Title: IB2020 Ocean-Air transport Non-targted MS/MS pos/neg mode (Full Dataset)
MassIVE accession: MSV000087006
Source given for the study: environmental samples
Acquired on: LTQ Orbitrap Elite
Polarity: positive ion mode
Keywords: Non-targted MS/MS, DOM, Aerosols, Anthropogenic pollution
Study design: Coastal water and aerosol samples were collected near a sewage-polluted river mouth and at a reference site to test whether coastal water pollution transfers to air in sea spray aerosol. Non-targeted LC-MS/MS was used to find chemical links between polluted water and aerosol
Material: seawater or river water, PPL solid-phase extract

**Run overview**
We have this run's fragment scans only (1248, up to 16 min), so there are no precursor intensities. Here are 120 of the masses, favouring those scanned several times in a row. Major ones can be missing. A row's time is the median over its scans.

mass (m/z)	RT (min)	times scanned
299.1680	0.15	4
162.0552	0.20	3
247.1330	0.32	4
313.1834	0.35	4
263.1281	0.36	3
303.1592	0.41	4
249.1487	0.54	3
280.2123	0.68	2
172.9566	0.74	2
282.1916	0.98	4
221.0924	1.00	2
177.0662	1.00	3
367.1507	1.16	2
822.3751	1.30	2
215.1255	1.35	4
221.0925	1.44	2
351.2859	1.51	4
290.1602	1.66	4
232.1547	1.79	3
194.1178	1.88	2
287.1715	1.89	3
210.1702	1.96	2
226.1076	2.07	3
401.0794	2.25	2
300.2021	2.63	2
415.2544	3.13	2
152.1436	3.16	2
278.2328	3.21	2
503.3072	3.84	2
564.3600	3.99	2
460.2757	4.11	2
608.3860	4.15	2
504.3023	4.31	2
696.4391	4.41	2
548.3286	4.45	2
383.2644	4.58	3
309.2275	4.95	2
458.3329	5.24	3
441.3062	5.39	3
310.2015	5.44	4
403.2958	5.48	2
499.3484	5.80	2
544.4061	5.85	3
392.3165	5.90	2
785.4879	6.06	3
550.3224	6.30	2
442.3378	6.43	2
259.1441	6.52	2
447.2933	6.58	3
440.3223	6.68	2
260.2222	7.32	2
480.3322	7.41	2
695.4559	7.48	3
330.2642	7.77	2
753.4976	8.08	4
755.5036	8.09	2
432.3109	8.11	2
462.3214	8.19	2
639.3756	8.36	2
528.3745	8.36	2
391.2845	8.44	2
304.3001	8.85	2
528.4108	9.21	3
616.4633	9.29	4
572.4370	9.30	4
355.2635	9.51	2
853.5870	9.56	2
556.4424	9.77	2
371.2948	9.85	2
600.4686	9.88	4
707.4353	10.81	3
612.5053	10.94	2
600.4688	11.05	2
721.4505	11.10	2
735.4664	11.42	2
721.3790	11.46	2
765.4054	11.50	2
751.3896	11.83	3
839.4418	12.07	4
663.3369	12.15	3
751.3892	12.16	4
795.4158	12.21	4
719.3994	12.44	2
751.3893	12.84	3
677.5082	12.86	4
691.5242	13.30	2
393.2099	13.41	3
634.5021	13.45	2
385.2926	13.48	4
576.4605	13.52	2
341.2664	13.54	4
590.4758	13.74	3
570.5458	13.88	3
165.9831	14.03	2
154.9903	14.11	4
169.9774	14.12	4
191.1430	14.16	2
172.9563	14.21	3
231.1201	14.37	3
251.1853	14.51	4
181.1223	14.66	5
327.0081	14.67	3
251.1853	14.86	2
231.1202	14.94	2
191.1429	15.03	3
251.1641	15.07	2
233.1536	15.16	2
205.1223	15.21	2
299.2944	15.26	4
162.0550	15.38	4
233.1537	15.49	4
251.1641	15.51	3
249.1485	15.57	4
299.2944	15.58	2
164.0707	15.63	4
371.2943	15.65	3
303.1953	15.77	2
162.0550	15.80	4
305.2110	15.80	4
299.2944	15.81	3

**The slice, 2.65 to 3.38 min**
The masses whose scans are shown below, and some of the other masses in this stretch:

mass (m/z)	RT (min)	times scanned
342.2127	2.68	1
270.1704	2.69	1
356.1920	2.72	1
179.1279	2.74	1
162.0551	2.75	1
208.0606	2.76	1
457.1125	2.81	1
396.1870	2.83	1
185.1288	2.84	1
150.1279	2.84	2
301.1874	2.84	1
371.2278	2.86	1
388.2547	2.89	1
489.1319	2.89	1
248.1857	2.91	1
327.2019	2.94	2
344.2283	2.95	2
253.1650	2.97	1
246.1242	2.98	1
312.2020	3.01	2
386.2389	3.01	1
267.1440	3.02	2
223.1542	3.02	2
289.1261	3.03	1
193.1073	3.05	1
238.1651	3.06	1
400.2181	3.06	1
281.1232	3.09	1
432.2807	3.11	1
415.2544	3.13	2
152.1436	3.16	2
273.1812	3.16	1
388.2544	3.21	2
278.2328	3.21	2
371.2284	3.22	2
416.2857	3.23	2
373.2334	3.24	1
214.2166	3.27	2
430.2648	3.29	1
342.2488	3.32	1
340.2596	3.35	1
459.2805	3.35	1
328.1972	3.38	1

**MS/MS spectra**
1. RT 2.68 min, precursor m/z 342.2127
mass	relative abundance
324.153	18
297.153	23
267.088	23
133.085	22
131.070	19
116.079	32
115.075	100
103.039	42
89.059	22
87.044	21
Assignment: Tentative composition C14H32NO8+. Estimated probability 0.57.
Annotated peaks:
m/z 297.153 C12H25O8+ (loss of C2H7N)
m/z 133.085 C6H13O3+
m/z 131.070 C6H11O3+
m/z 115.075 C6H11O2+
m/z 103.039 C4H7O3+
m/z 89.059 C4H9O2+
m/z 87.044 C4H7O2+

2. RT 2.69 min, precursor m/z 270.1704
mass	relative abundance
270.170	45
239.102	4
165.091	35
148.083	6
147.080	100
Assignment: Ion C14H24NO4+, likely [M+NH4]+ of C14H20O4; structure open. Estimated probability 0.89.
Annotated peaks:
m/z 270.170 C14H24NO4+ (precursor)
m/z 165.091 C10H13O2+
m/z 147.080 C10H11O+

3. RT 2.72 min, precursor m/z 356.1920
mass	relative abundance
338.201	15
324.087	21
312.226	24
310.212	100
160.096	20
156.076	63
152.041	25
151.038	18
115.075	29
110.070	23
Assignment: Tentative composition C14H30NO9+. A better scan would help confirm this.

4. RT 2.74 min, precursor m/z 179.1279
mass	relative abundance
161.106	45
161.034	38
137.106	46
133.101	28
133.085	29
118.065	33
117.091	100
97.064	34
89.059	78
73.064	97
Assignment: Tentatively 2-[2-(2-Ethoxyethoxy)ethoxy]ethanol, CCOCCOCCOCCO or a related isomer (C8H18O4, [M+H]+).

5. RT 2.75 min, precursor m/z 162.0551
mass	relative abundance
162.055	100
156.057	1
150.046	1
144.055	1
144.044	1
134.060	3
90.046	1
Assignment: Ion C9H8NO2+, likely [M+H]+ of C9H7NO2; structure open.

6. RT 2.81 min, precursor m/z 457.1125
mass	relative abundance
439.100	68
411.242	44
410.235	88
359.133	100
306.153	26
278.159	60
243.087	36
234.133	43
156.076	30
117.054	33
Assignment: Tentatively flavin mononucleotide, Cc1cc2nc3c(O)nc(=O)nc-3n(CC(O)C(O)C(O)COP(=O)(O)O)c2cc1C (C17H21N4O9P, [M+H]+). Estimated probability 0.67.
Candidates for C17H21N4O9P [M+H]+, with the chance of each:
flavin mononucleotide, Cc1cc2nc3c(O)nc(=O)nc-3n(CC(O)C(O)C(O)COP(=O)(O)O)c2cc1C (67%)
Cc1cc2nc3c(=O)[nH]c(=O)nc-3n(CC(O)C(O)C(CO)OP(=O)(O)O)c2cc1C (9%)
Cc1ccc2c(nc3c(=O)[nH]c(=O)nc-3n2CC(O)C(O)C(O)COP(=O)(O)O)c1C (8%)
Cc1cc2nc3c(=O)[nH]c(=O)nc-3n(CC(O)C(OP(=O)(O)O)C(O)CO)c2cc1C (6%)
none of these (10%)
Annotated peaks:
m/z 439.100 C17H20N4O8P+ (loss of H2O)
m/z 359.133 C17H19N4O5+ (loss of H3PO4)
m/z 243.087 C12H11N4O2+
m/z 156.076 C6H10N3O2+
m/z 117.054 C5H9O3+

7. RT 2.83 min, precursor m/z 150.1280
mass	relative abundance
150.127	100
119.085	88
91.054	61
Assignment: Composition C10H16N+; not identified further. Estimated probability 1.00. Likely class: Benzene and substituted derivatives.
Annotated peaks:
m/z 150.127 C10H16N+ (precursor)
m/z 119.085 C9H11+ (loss of CH5N)
m/z 91.054 C7H7+ (loss of C3H9N)

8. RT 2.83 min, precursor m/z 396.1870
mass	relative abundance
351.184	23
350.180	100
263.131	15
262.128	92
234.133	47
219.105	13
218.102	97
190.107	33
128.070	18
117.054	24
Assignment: Composition C16H30NO10+; not identified further. Estimated probability 0.96. Likely class: Carboxylic acids and derivatives.
Annotated peaks:
m/z 350.180 C15H28NO8+ (loss of CH2O2)
m/z 262.128 C11H20NO6+
m/z 234.133 C10H20NO5+
m/z 218.102 C9H16NO5+
m/z 190.107 C8H16NO4+
m/z 128.070 C6H10NO2+
m/z 117.054 C5H9O3+

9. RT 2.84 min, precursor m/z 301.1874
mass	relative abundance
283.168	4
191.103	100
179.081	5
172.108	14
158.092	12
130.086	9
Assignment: By mass alone: 172.108 C7H14N3O2+, 158.092 C6H12N3O2+, 130.086 C6H12NO2+.

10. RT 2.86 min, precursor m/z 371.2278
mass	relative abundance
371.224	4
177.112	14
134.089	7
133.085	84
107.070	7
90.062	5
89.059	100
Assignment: Tentatively Octaethylene glycol, OCCOCCOCCOCCOCCOCCOCCOCCO (C16H34O9, [M+H]+). Estimated probability 0.57. Likely class: Organooxygen compounds.
Candidates for C16H34O9 [M+H]+, with the chance of each:
Octaethylene glycol, OCCOCCOCCOCCOCCOCCOCCOCCO (57%)
none of these (43%)
Annotated peaks:
m/z 371.224 C16H35O9+ (precursor)
m/z 177.112 C8H17O4+
m/z 133.085 C6H13O3+
m/z 107.070 C4H11O3+
m/z 89.059 C4H9O2+

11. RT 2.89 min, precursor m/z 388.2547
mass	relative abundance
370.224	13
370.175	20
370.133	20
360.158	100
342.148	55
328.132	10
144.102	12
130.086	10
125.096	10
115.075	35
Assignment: Tentative composition C16H38NO9+. A better scan would help confirm this.

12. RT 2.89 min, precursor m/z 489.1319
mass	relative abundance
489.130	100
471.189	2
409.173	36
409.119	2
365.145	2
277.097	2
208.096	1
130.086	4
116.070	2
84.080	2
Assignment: Mass differences fit SO3 to 409.173. By mass alone: 130.086 C6H12NO2+.

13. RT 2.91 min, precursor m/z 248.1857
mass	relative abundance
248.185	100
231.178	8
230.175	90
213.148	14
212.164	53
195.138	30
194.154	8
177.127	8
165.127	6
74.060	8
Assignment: Ion C12H26NO4+, likely [M+H]+ of C12H25NO4; structure open. Estimated probability 0.95.
Annotated peaks:
m/z 248.185 C12H26NO4+ (precursor)
m/z 230.175 C12H24NO3+ (loss of H2O)
m/z 213.148 C12H21O3+ (loss of H2O + NH3)
m/z 212.164 C12H22NO2+ (loss of 2 H2O)
m/z 195.138 C12H19O2+ (loss of 2 H2O + NH3)
m/z 194.154 C12H20NO+ (loss of 3 H2O)
m/z 177.127 C12H17O+
m/z 165.127 C11H17O+
m/z 74.060 C3H8NO+

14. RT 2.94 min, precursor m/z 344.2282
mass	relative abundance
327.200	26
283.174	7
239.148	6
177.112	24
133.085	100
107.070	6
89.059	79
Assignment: [M+NH4]+ of C14H30O8: heptaethylene glycol, OCCOCCOCCOCCOCCOCCOCCO. Estimated probability 0.96. Likely class: Organooxygen compounds.
Candidates for C14H30O8 [M+NH4]+, with the chance of each:
heptaethylene glycol, OCCOCCOCCOCCOCCOCCOCCO (96%)
none of these (4%)
Annotated peaks:
m/z 327.200 C14H31O8+ (loss of NH3)
m/z 283.174 C12H27O7+ (loss of C2H7NO)
m/z 239.148 C10H23O6+
m/z 177.112 C8H17O4+
m/z 133.085 C6H13O3+
m/z 107.070 C4H11O3+
m/z 89.059 C4H9O2+

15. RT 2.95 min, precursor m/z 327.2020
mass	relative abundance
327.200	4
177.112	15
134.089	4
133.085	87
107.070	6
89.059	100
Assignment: Composition C14H31O8+; not identified further. Estimated probability 1.00. Likely class: Organooxygen compounds.
Annotated peaks:
m/z 327.200 C14H31O8+ (precursor)
m/z 177.112 C8H17O4+
m/z 133.085 C6H13O3+
m/z 107.070 C4H11O3+
m/z 89.059 C4H9O2+

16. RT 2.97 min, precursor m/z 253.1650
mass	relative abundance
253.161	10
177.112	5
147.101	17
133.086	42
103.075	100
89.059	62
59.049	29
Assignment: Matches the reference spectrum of 2,5,8,11,14-Pentaoxahexadecan-16-ol. Formula C11H24O6, ion [M+H]+, structure COCCOCCOCCOCCOCCO. Class: Organic oxygen compounds / Organooxygen compounds.
Annotated peaks:
m/z 253.161 C11H25O6+ (precursor)
m/z 177.112 C8H17O4+ (loss of C3H8O2)
m/z 147.101 C7H15O3+
m/z 133.086 C6H13O3+
m/z 103.075 C5H11O2+
m/z 89.059 C4H9O2+
m/z 59.049 C3H7O+

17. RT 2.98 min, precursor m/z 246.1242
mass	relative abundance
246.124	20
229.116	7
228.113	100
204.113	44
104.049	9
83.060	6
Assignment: Neutral formula C13H15N3O2 ([M+H]+); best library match 4-Acetamidoantipyrine, SMILES CC(=O)Nc1c(C)n(C)n(-c2ccccc2)c1=O. A positional isomer or stereoisomer could give the same spectrum. Belongs to Organoheterocyclic compounds / Azoles.
Annotated peaks:
m/z 246.124 C13H16N3O2+ (precursor)
m/z 228.113 C13H14N3O+ (loss of H2O)
m/z 204.113 C11H14N3O+ (loss of C2H2O)
m/z 104.049 C7H6N+
m/z 83.060 C4H7N2+

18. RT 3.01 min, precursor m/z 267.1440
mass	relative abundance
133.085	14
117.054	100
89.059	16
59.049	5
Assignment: Composition C11H23O7+; not identified further. Estimated probability 1.00. Likely class: Carboxylic acids and derivatives.
Annotated peaks:
m/z 133.085 C6H13O3+
m/z 117.054 C5H9O3+
m/z 89.059 C4H9O2+
m/z 59.049 C3H7O+

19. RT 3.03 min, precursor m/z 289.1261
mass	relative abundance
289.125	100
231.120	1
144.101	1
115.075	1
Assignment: Tentative composition C11H22NaO7+. Estimated probability 0.80. Likely class: Carboxylic acids and derivatives.
Annotated peaks:
m/z 289.125 C11H22NaO7+ (precursor)
m/z 231.120 C9H20NaO5+ (loss of C2H2O2)
m/z 115.075 C6H11O2+

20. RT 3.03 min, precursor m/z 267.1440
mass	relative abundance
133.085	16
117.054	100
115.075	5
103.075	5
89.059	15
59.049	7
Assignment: Composition C11H23O7+; not identified further. Estimated probability 1.00. Likely class: Carboxylic acids and derivatives.
Annotated peaks:
m/z 133.085 C6H13O3+
m/z 117.054 C5H9O3+
m/z 115.075 C6H11O2+
m/z 103.075 C5H11O2+
m/z 89.059 C4H9O2+
m/z 59.049 C3H7O+

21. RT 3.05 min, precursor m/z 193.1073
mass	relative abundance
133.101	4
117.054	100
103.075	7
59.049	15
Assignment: Ion C8H17O5+, likely [M+H]+ of C8H16O5; structure open. Estimated probability 0.99.
Candidates for C8H16O5 [M+H]+, with the chance of each:
2-(2-methoxyethoxy)ethyl 2-methoxyacetate, COCCOCCOC(=O)COC (9%)
2-(2-methoxyethoxy)ethyl 2-hydroxypropanoate, COCCOCCOC(=O)C(C)O (4%)
none of these (87%)
Annotated peaks:
m/z 117.054 C5H9O3+ (loss of C3H8O2)
m/z 103.075 C5H11O2+ (loss of C3H6O3)
m/z 59.049 C3H7O+

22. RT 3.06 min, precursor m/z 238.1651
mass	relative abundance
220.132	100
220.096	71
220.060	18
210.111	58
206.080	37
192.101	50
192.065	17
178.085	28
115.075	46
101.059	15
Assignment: Unknown.

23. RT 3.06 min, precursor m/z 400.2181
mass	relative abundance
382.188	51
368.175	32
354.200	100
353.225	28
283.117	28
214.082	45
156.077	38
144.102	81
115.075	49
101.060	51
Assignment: By mass alone: 144.102 C7H14NO2+, 115.075 C6H11O2+, 101.060 C5H9O2+.

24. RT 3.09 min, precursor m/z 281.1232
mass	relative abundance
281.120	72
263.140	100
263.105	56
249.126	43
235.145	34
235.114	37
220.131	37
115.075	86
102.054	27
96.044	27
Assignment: By mass alone: 115.075 C6H11O2+, 102.054 C4H8NO2+, 96.044 C5H6NO+.

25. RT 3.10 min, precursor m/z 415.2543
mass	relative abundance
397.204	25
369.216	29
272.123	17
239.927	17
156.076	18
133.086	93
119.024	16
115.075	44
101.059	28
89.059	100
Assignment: Tentatively Nonaethylene glycol, OCCOCCOCCOCCOCCOCCOCCOCCOCCO (C18H38O10, [M+H]+).

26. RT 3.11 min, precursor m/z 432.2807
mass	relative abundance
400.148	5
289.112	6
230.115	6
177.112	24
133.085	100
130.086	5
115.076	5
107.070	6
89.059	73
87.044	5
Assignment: [M+NH4]+ of C18H38O10, probably Nonaethylene glycol, OCCOCCOCCOCCOCCOCCOCCOCCOCCO. Estimated probability 0.84. Likely class: Organooxygen compounds.
Candidates for C18H38O10 [M+NH4]+, with the chance of each:
Nonaethylene glycol, OCCOCCOCCOCCOCCOCCOCCOCCOCCO (84%)
none of these (16%)
Annotated peaks:
m/z 289.112 C9H21O10+
m/z 177.112 C8H17O4+
m/z 133.085 C6H13O3+
m/z 115.076 C6H11O2+
m/z 107.070 C4H11O3+
m/z 89.059 C4H9O2+
m/z 87.044 C4H7O2+

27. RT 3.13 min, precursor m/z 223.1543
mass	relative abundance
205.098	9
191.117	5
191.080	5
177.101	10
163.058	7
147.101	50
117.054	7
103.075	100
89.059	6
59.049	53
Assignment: Ion C10H23O5+, likely [M+H]+ of C10H22O5; structure open. Estimated probability 0.97. Likely class: Organooxygen compounds.
Candidates for C10H22O5 [M+H]+, with the chance of each:
Tetraglyme, COCCOCCOCCOCCOC (19%)
1-[2-[2-(2-methoxyethoxy)ethoxy]ethoxy]propan-2-ol, COCCOCCOCCOCC(C)O (8%)
none of these (73%)
Annotated peaks:
m/z 147.101 C7H15O3+ (loss of C3H8O2)
m/z 117.054 C5H9O3+
m/z 103.075 C5H11O2+
m/z 89.059 C4H9O2+
m/z 59.049 C3H7O+

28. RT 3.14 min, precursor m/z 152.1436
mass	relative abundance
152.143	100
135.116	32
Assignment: Composition C10H18N+; not identified further. Estimated probability 1.00.
Annotated peaks:
m/z 152.143 C10H18N+ (precursor)
m/z 135.116 C10H15+ (loss of NH3)

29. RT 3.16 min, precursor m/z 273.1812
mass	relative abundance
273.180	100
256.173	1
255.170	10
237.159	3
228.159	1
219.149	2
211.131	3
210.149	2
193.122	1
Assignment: Composition C13H25N2O4+; not identified further. Estimated probability 0.99.
Annotated peaks:
m/z 273.180 C13H25N2O4+ (precursor)
m/z 255.170 C13H23N2O3+ (loss of H2O)
m/z 237.159 C13H21N2O2+ (loss of 2 H2O)
m/z 228.159 C12H22NO3+ (loss of CH3NO)
m/z 219.149 C13H19N2O+ (loss of 3 H2O)
m/z 211.131 C12H19O3+ (loss of CH6N2O)
m/z 210.149 C12H20NO2+ (loss of CH5NO2)
m/z 193.122 C12H17O2+

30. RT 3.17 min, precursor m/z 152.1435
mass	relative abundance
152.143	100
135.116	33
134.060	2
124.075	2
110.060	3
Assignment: Composition C10H18N+; not identified further. Estimated probability 1.00.
Annotated peaks:
m/z 152.143 C10H18N+ (precursor)
m/z 135.116 C10H15+ (loss of NH3)

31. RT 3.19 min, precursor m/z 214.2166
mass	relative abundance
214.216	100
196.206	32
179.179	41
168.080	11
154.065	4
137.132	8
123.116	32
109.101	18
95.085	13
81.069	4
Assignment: Composition C13H28NO+; not identified further. Estimated probability 1.00.
Annotated peaks:
m/z 214.216 C13H28NO+ (precursor)
m/z 196.206 C13H26N+ (loss of H2O)
m/z 179.179 C13H23+ (loss of H2O + NH3)
m/z 137.132 C10H17+
m/z 109.101 C8H13+
m/z 95.085 C7H11+
m/z 81.069 C6H9+

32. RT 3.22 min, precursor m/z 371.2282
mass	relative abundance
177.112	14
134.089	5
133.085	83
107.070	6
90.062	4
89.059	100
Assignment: Tentatively Octaethylene glycol, OCCOCCOCCOCCOCCOCCOCCOCCO (C16H34O9, [M+H]+). Estimated probability 0.57. Likely class: Organooxygen compounds.
Candidates for C16H34O9 [M+H]+, with the chance of each:
Octaethylene glycol, OCCOCCOCCOCCOCCOCCOCCOCCO (57%)
none of these (43%)
Annotated peaks:
m/z 177.112 C8H17O4+
m/z 133.085 C6H13O3+
m/z 107.070 C4H11O3+
m/z 89.059 C4H9O2+

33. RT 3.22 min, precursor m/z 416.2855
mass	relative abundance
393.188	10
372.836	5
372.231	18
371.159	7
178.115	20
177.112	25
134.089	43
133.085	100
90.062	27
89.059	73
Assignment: Ion C18H42NO9+, likely [M+NH4]+ of C18H38O9; structure open. Estimated probability 0.78. Likely class: Organooxygen compounds.
Candidates for C18H38O9 [M+NH4]+, with the chance of each:
3,6,9,12,15,18,21,24-octaoxahexacosan-1-ol, CCOCCOCCOCCOCCOCCOCCOCCOCCO (48%)
OCCOCCOCCOCCCCOCCOCCOCCOCCO (6%)
none of these (46%)
Annotated peaks:
m/z 177.112 C8H17O4+
m/z 133.085 C6H13O3+
m/z 89.059 C4H9O2+

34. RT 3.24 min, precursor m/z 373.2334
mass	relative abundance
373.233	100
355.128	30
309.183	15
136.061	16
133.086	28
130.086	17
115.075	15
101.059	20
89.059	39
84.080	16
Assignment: Tentative composition C18H33N2O6+. A better scan would help confirm this. Estimated probability 0.80.
Annotated peaks:
m/z 373.233 C18H33N2O6+ (precursor)
m/z 133.086 C6H13O3+
m/z 130.086 C6H12NO2+
m/z 115.075 C6H11O2+
m/z 101.059 C5H9O2+
m/z 89.059 C4H9O2+
m/z 84.080 C5H10N+

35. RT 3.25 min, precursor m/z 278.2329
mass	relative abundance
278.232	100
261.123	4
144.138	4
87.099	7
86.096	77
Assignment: Tentative composition C14H32NO4+. Estimated probability 0.68.
Annotated peaks:
m/z 278.232 C14H32NO4+ (precursor)
m/z 144.138 C8H18NO+
m/z 86.096 C5H12N+

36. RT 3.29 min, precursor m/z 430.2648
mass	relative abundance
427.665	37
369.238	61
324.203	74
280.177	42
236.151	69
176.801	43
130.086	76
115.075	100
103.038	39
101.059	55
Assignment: Composition C18H40NO10+; not identified further. A better scan would help confirm this.

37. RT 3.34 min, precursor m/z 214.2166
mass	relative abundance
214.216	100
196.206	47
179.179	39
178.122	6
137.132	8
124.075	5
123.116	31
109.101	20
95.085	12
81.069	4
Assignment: Composition C13H28NO+; not identified further. Estimated probability 1.00.
Annotated peaks:
m/z 214.216 C13H28NO+ (precursor)
m/z 196.206 C13H26N+ (loss of H2O)
m/z 179.179 C13H23+ (loss of H2O + NH3)
m/z 137.132 C10H17+
m/z 109.101 C8H13+
m/z 95.085 C7H11+
m/z 81.069 C6H9+

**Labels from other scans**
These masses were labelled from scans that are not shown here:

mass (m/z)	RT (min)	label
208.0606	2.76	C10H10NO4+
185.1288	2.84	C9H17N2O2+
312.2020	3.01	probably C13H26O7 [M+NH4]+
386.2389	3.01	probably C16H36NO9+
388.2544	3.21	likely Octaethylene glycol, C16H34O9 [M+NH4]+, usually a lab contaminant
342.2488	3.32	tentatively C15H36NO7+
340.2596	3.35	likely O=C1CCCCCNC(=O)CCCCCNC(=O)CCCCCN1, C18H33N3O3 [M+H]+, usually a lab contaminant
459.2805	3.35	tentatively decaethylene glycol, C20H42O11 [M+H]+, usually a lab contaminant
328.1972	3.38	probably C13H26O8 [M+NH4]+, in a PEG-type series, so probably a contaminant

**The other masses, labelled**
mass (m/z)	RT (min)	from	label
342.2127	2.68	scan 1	tentatively C14H32NO8+
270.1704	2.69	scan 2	probably C14H20O4 [M+NH4]+
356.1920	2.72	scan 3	tentatively C14H30NO9+
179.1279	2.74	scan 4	tentatively 2-[2-(2-Ethoxyethoxy)ethoxy]ethanol or an isomer, C8H18O4 [M+H]+, usually a lab contaminant
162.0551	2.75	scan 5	probably C9H7NO2 [M+H]+
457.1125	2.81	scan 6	tentatively flavin mononucleotide, C17H21N4O9P [M+H]+
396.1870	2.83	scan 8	C16H30NO10+
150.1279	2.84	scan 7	C10H16N+
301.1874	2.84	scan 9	not assigned
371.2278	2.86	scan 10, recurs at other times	tentatively Octaethylene glycol, C16H34O9 [M+H]+, usually a lab contaminant (perhaps background, or a peak's tail)
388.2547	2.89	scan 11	tentatively C16H38NO9+, in a PEG-type series, so probably a contaminant
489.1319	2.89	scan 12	not assigned
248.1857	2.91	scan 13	probably C12H25NO4 [M+H]+
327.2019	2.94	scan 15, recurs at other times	C14H31O8+ (perhaps background, or a peak's tail)
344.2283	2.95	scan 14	heptaethylene glycol, C14H30O8 [M+NH4]+, usually a lab contaminant
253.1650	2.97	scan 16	putatively 2,5,8,11,14-Pentaoxahexadecan-16-ol, C11H24O6 [M+H]+, usually a lab contaminant
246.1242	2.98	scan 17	putatively 4-Acetamidoantipyrine, C13H15N3O2 [M+H]+
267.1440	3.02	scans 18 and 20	C11H23O7+, in a PEG-type series, so probably a contaminant
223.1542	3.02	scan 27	probably C10H22O5 [M+H]+
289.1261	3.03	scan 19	tentatively C11H22NaO7+
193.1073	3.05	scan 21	probably C8H16O5 [M+H]+
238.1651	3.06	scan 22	not assigned
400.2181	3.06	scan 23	not assigned
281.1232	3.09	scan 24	not assigned
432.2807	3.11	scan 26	likely Nonaethylene glycol, C18H38O10 [M+NH4]+, usually a lab contaminant
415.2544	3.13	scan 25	tentatively Nonaethylene glycol, C18H38O10 [M+H]+, usually a lab contaminant
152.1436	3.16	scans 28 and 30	C10H18N+
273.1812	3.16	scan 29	C13H25N2O4+
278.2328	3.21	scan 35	tentatively C14H32NO4+
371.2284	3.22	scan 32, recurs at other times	tentatively Octaethylene glycol, C16H34O9 [M+H]+, usually a lab contaminant (perhaps background, or a peak's tail)
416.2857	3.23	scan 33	probably C18H38O9 [M+NH4]+, in a PEG-type series, so probably a contaminant
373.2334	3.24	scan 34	tentatively C18H33N2O6+
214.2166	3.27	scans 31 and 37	C13H28NO+
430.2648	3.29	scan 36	probably C18H40NO10+